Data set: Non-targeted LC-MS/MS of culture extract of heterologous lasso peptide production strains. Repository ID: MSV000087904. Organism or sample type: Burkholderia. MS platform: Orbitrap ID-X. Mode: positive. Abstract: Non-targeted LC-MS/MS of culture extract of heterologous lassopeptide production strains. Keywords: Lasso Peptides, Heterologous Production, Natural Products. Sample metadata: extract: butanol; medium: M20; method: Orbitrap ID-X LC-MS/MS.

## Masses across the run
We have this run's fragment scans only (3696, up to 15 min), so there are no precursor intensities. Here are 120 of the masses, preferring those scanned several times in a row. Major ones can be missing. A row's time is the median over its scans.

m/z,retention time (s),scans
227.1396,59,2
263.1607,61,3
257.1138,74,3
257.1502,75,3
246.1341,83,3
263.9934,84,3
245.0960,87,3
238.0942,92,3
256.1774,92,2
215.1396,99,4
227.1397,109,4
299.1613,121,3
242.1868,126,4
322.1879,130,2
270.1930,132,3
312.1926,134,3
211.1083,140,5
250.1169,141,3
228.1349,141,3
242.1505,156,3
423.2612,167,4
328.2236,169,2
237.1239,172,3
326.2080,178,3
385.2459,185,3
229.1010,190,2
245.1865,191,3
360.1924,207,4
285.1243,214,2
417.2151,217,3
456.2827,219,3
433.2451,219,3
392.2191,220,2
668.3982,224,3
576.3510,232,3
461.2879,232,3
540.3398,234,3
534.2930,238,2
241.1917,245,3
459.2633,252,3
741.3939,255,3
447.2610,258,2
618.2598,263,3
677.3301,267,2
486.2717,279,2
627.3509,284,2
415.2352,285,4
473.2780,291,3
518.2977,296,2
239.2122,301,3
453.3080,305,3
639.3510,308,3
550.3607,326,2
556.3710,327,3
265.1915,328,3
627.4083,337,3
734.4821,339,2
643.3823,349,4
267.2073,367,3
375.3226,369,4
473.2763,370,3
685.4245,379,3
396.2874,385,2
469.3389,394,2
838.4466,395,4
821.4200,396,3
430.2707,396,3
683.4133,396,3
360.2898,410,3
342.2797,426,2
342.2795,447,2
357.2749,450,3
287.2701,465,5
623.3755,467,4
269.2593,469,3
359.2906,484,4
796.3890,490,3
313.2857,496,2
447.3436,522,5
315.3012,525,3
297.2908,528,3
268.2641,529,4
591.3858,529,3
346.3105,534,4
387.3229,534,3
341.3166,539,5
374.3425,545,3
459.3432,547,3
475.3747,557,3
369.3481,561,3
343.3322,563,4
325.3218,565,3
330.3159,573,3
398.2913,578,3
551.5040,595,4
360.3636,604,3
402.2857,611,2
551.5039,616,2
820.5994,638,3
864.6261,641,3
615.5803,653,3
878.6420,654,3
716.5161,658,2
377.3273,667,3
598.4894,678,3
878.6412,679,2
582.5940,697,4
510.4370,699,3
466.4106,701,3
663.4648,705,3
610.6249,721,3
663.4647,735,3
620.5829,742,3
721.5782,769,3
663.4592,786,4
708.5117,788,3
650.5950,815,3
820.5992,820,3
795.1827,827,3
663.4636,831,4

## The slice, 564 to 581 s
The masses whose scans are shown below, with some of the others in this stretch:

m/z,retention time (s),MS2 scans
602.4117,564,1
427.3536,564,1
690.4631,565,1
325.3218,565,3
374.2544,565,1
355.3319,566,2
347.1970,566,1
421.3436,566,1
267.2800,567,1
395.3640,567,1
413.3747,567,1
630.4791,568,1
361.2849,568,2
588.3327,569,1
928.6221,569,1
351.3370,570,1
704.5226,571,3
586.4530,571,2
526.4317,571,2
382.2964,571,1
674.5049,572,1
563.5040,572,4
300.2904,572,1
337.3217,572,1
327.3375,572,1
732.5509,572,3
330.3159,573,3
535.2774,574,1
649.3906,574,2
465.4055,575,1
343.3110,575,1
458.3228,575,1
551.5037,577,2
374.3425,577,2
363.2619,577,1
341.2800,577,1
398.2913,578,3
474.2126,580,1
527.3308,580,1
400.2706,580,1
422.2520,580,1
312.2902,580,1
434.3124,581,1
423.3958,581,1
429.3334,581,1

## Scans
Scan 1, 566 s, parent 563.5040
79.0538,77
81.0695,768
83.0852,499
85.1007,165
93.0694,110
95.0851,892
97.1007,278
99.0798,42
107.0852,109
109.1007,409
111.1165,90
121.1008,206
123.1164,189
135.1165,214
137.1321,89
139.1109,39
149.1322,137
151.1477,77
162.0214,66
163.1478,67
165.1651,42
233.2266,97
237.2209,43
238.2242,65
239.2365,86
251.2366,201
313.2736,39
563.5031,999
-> Composition C36H67O4+; not identified further. Likely class: Glycerolipids.
Annotated peaks:
79.0538 C6H7+
81.0695 C6H9+
83.0852 C6H11+
85.1007 C6H13+
93.0694 C7H9+
95.0851 C7H11+
97.1007 C7H13+
99.0798 C6H11O+
107.0852 C8H11+
109.1007 C8H13+
111.1165 C8H15+
121.1008 C9H13+
123.1164 C9H15+
135.1165 C10H15+
137.1321 C10H17+
139.1109 C9H15O+
149.1322 C11H17+
151.1477 C11H19+
163.1478 C12H19+
233.2266 C17H29+
237.2209 C16H29O+
239.2365 C16H31O+
251.2366 C17H31O+
313.2736 C19H37O3+
563.5031 C36H67O4+ precursor

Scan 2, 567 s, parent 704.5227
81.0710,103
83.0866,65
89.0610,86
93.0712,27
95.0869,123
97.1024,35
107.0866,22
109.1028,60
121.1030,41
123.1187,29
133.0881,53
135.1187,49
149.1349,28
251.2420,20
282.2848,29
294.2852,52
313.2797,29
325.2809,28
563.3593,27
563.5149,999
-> Composition C38H75NO8P+; not identified further. Likely class: Glycerophospholipids.
Annotated peaks:
563.5149 C33H72O4P+

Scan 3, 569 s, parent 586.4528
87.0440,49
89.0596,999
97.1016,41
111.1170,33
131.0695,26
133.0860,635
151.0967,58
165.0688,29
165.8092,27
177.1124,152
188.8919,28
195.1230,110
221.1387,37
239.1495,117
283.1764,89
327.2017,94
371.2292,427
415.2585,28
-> Ion C29H64NO10+, likely [M+NH4]+ of C29H60O10; structure open.
Annotated peaks:
87.0440 C4H7O2+
89.0596 C4H9O2+
97.1016 C7H13+
133.0860 C6H13O3+
151.0967 C6H15O4+
177.1124 C8H17O4+
195.1230 C8H19O5+
239.1495 C10H23O6+
283.1764 C12H27O7+
327.2017 C14H31O8+
371.2292 C16H35O9+

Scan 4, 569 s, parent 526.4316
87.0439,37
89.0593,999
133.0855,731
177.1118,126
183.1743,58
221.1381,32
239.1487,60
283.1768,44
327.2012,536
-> Ion C27H60NO8+, likely [M+NH4]+ of C27H56O8; structure open.
Candidates for C27H56O8 [M+NH4]+, with the chance of each:
CCCCCCCCCCCCCOCCOCCOCCOCCOCCOCCOCCO: 0.19
CCCCCCCCCCCC(C)OCCOCCOCCOCCOCCOCCOCCO (in silico): 0.10
something else: 0.71
Annotated peaks:
183.1743 C12H23O+
239.1487 C10H23O6+
327.2012 C14H31O8+

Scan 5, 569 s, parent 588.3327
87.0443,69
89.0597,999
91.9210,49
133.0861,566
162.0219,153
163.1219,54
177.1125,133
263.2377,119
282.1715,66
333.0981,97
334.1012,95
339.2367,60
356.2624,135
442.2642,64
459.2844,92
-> Small ions: 133.0861 C6H13O3+, 89.0597 C4H9O2+, 87.0443 C4H7O2+.

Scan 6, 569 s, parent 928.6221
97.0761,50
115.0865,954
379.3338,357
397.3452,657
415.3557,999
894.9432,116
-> Small ions: 115.0865 C5H11N2O+, 97.0761 C5H9N2+.

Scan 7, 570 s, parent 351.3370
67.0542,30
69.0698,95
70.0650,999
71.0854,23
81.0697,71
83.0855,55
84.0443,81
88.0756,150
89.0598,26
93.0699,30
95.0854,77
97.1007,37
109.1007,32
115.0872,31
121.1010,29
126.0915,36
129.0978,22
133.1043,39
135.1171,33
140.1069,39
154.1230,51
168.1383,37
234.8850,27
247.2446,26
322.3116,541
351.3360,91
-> Composition C22H43N2O+; not identified further.
Annotated peaks:
69.0698 C5H9+
70.0650 C4H8N+
81.0697 C6H9+
83.0855 C6H11+
84.0443 C4H6NO+
88.0756 C4H10NO+
95.0854 C7H11+
154.1230 C9H16NO+
322.3116 C21H40NO+ loss of CH3N
351.3360 C22H43N2O+ precursor

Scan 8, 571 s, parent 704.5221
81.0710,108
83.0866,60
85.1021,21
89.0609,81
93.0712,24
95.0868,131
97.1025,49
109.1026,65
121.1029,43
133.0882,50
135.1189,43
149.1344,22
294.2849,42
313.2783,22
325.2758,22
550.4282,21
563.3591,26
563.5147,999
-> Composition C38H75NO8P+; not identified further. Likely class: Glycerophospholipids.
Annotated peaks:
563.5147 C33H72O4P+

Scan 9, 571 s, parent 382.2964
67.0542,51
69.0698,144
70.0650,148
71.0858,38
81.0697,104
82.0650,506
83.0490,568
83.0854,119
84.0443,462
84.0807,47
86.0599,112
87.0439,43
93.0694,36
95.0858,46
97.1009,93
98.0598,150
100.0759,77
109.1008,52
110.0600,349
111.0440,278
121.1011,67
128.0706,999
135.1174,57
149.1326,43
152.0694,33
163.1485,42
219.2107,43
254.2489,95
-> Tentative composition C22H40NO4+.
Annotated peaks:
67.0542 C5H7+
69.0698 C5H9+
70.0650 C4H8N+
81.0697 C6H9+
82.0650 C5H8N+
83.0490 C5H7O+
83.0854 C6H11+
84.0443 C4H6NO+
84.0807 C5H10N+
86.0599 C4H8NO+
87.0439 C4H7O2+
95.0858 C7H11+
97.1009 C7H13+
98.0598 C5H8NO+
100.0759 C5H10NO+
109.1008 C8H13+
110.0600 C6H8NO+
111.0440 C6H7O2+
121.1011 C9H13+
128.0706 C6H10NO2+
135.1174 C10H15+
149.1326 C11H17+
163.1485 C12H19+
219.2107 C16H27+
254.2489 C16H32NO+

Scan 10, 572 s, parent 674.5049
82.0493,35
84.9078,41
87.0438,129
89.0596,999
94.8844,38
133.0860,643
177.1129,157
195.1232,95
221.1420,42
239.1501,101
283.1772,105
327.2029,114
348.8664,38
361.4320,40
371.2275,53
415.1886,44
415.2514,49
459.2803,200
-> Tentative composition C33H72NO12+.
Candidates for C33H68O12 [M+NH4]+, with the chance of each:
CCCCCCCCCCCOCCOCCOCCOCCOCCOCCOCCOCCOCCOCCOCCO: 0.22
something else: 0.78
Annotated peaks:
87.0438 C4H7O2+
89.0596 C4H9O2+
133.0860 C6H13O3+
177.1129 C8H17O4+
195.1232 C8H19O5+
239.1501 C10H23O6+
283.1772 C15H25NO4+•
327.2029 C14H31O8+
371.2275 C16H35O9+
459.2803 C20H43O11+

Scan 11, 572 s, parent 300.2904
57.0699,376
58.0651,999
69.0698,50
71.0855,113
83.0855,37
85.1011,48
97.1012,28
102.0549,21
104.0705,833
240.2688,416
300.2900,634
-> Composition C18H38NO2+; not identified further.
Candidates, with the chance of each:
laurcetium, CCCCCCCCCCCC[N+](C)(C)CC(=O)OCC as [M]+: 0.06
carboxymethyl-dimethyl-tetradecylazanium, CCCCCCCCCCCCCC[N+](C)(C)CC(=O)O as [M+H]+: 0.04
something else: 0.90
Annotated peaks:
57.0699 C4H9+
58.0651 C3H8N+
69.0698 C5H9+
71.0855 C5H11+
85.1011 C6H13+
104.0705 C4H10NO2+
240.2688 C16H34N+ loss of C2H4O2
300.2900 C18H38NO2+ precursor

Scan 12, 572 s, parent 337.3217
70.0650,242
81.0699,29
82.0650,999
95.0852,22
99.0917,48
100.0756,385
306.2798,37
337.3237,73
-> Composition C21H41N2O+; not identified further.
Annotated peaks:
70.0650 C4H8N+
82.0650 C5H8N+
99.0917 C5H11N2+
100.0756 C5H10NO+
337.3237 C21H41N2O+ precursor

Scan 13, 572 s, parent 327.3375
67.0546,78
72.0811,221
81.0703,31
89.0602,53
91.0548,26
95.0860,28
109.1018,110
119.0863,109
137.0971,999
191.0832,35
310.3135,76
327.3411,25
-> [M+H]+ of C20H42N2O; a weak lead is palmitoylputrescine, CCCCCCCCCCCCCCCC(=O)NCCCCN or something close to it. Likely class: Fatty Acyls. A better scan would help confirm this.
Annotated peaks:
67.0546 C5H7+
72.0811 C4H10N+
109.1018 C8H13+
119.0863 C9H11+
137.0971 C9H13O+

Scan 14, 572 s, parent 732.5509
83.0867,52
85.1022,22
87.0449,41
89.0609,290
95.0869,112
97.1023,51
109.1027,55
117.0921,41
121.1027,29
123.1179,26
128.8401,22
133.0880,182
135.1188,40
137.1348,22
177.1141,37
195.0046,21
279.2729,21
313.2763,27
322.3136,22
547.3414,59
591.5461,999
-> Tentative composition C36H78NO13+. A better scan would help confirm this.

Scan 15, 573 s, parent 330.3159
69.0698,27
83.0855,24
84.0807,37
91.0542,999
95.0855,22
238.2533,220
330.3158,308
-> Composition C23H40N+; not identified further.
Annotated peaks:
91.0542 C7H7+
238.2533 C16H32N+ loss of C7H8
330.3158 C23H40N+ precursor

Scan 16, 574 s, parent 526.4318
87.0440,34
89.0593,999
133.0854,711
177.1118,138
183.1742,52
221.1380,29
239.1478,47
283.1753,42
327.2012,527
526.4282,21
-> Ion C27H60NO8+, likely [M+NH4]+ of C27H56O8; structure open. Likely class: Organooxygen compounds.
Candidates for C27H56O8 [M+NH4]+, with the chance of each:
CCCCCCCCCCCCCOCCOCCOCCOCCOCCOCCOCCO: 0.19
CCCCCCCCCCCC(C)OCCOCCOCCOCCOCCOCCOCCO (in silico): 0.10
something else: 0.71
Annotated peaks:
183.1742 C12H23O+
283.1753 C12H27O7+
327.2012 C14H31O8+
526.4282 C27H60NO8+ precursor

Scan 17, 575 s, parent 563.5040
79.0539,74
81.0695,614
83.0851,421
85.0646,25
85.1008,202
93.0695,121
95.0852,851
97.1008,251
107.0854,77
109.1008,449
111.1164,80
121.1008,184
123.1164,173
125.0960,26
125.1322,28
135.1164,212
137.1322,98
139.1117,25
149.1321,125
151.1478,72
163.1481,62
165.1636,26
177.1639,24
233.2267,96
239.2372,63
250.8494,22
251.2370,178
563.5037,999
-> Composition C36H67O4+; not identified further.
Annotated peaks:
79.0539 C6H7+
81.0695 C6H9+
83.0851 C6H11+
85.1008 C6H13+
93.0695 C7H9+
95.0852 C7H11+
97.1008 C7H13+
107.0854 C8H11+
109.1008 C8H13+
111.1164 C8H15+
121.1008 C9H13+
123.1164 C9H15+
135.1164 C10H15+
137.1322 C10H17+
149.1321 C11H17+
151.1478 C11H19+
163.1481 C12H19+
233.2267 C17H29+
239.2372 C16H31O+
251.2370 C17H31O+
563.5037 C36H67O4+ precursor

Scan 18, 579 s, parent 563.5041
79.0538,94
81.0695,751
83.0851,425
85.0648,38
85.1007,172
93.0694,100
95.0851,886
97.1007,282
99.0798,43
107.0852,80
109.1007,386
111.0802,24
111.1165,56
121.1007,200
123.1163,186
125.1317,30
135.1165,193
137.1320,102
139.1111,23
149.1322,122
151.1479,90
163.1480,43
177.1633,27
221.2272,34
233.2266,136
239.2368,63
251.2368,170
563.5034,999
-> Composition C36H67O4+; not identified further. Likely class: Glycerolipids.
Annotated peaks:
79.0538 C6H7+
81.0695 C6H9+
83.0851 C6H11+
85.0648 C5H9O+
85.1007 C6H13+
93.0694 C7H9+
95.0851 C7H11+
97.1007 C7H13+
99.0798 C6H11O+
107.0852 C8H11+
109.1007 C8H13+
111.1165 C8H15+
121.1007 C9H13+
123.1163 C9H15+
135.1165 C10H15+
137.1320 C10H17+
149.1322 C11H17+
151.1479 C11H19+
163.1480 C12H19+
233.2266 C17H29+
239.2368 C16H31O+
251.2368 C17H31O+
563.5034 C36H67O4+ precursor

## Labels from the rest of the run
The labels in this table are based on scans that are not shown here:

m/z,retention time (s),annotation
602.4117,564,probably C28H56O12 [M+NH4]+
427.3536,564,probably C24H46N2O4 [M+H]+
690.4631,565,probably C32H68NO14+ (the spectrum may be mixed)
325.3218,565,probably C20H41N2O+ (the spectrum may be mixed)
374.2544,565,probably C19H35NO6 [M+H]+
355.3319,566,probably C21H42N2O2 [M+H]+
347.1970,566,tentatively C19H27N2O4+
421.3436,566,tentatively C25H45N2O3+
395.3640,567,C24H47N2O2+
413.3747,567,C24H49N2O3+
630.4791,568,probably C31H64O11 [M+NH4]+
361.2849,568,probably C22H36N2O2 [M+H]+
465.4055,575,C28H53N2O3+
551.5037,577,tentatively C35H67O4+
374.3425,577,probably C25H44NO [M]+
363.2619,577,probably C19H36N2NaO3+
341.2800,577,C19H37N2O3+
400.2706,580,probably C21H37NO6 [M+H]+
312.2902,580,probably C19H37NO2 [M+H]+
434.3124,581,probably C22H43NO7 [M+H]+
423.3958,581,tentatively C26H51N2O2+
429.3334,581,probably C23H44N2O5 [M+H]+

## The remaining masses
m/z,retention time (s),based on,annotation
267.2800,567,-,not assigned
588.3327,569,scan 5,not assigned
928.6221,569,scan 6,not assigned
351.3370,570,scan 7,C22H43N2O+
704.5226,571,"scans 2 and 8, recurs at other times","C38H75NO8P+ (perhaps background, or a peak's tail)"
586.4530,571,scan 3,probably C29H60O10 [M+NH4]+
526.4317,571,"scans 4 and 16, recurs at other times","probably C27H56O8 [M+NH4]+ (perhaps background, or a peak's tail)"
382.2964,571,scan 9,tentatively C22H40NO4+
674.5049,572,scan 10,tentatively C33H72NO12+
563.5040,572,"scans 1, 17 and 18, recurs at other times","C36H67O4+ (perhaps background, or a peak's tail)"
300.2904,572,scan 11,C18H38NO2+
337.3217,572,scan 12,C21H41N2O+
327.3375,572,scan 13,"tentatively palmitoylputrescine or an isomer, C20H42N2O [M+H]+"
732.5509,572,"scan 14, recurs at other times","tentatively C36H78NO13+ (perhaps background, or a peak's tail)"
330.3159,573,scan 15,C23H40N+
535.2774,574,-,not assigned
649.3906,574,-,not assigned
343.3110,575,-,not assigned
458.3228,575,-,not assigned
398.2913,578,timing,probably [M+H-2H2O]+ of the molecule that gives 434.3124 (C22H43NO7)
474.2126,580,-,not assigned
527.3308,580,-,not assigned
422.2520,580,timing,probably [M+Na]+ of the molecule that gives 400.2706 (C21H37NO6)

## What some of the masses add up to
- At 580 s, 2 masses probably come from one molecule, C21H37NO6: 400.2706 [M+H]+ and 422.2520 [M+Na]+.
- At 581 s, 2 masses probably come from one molecule, C22H43NO7: 434.3124 [M+H]+ and 398.2913 [M+H-2H2O]+.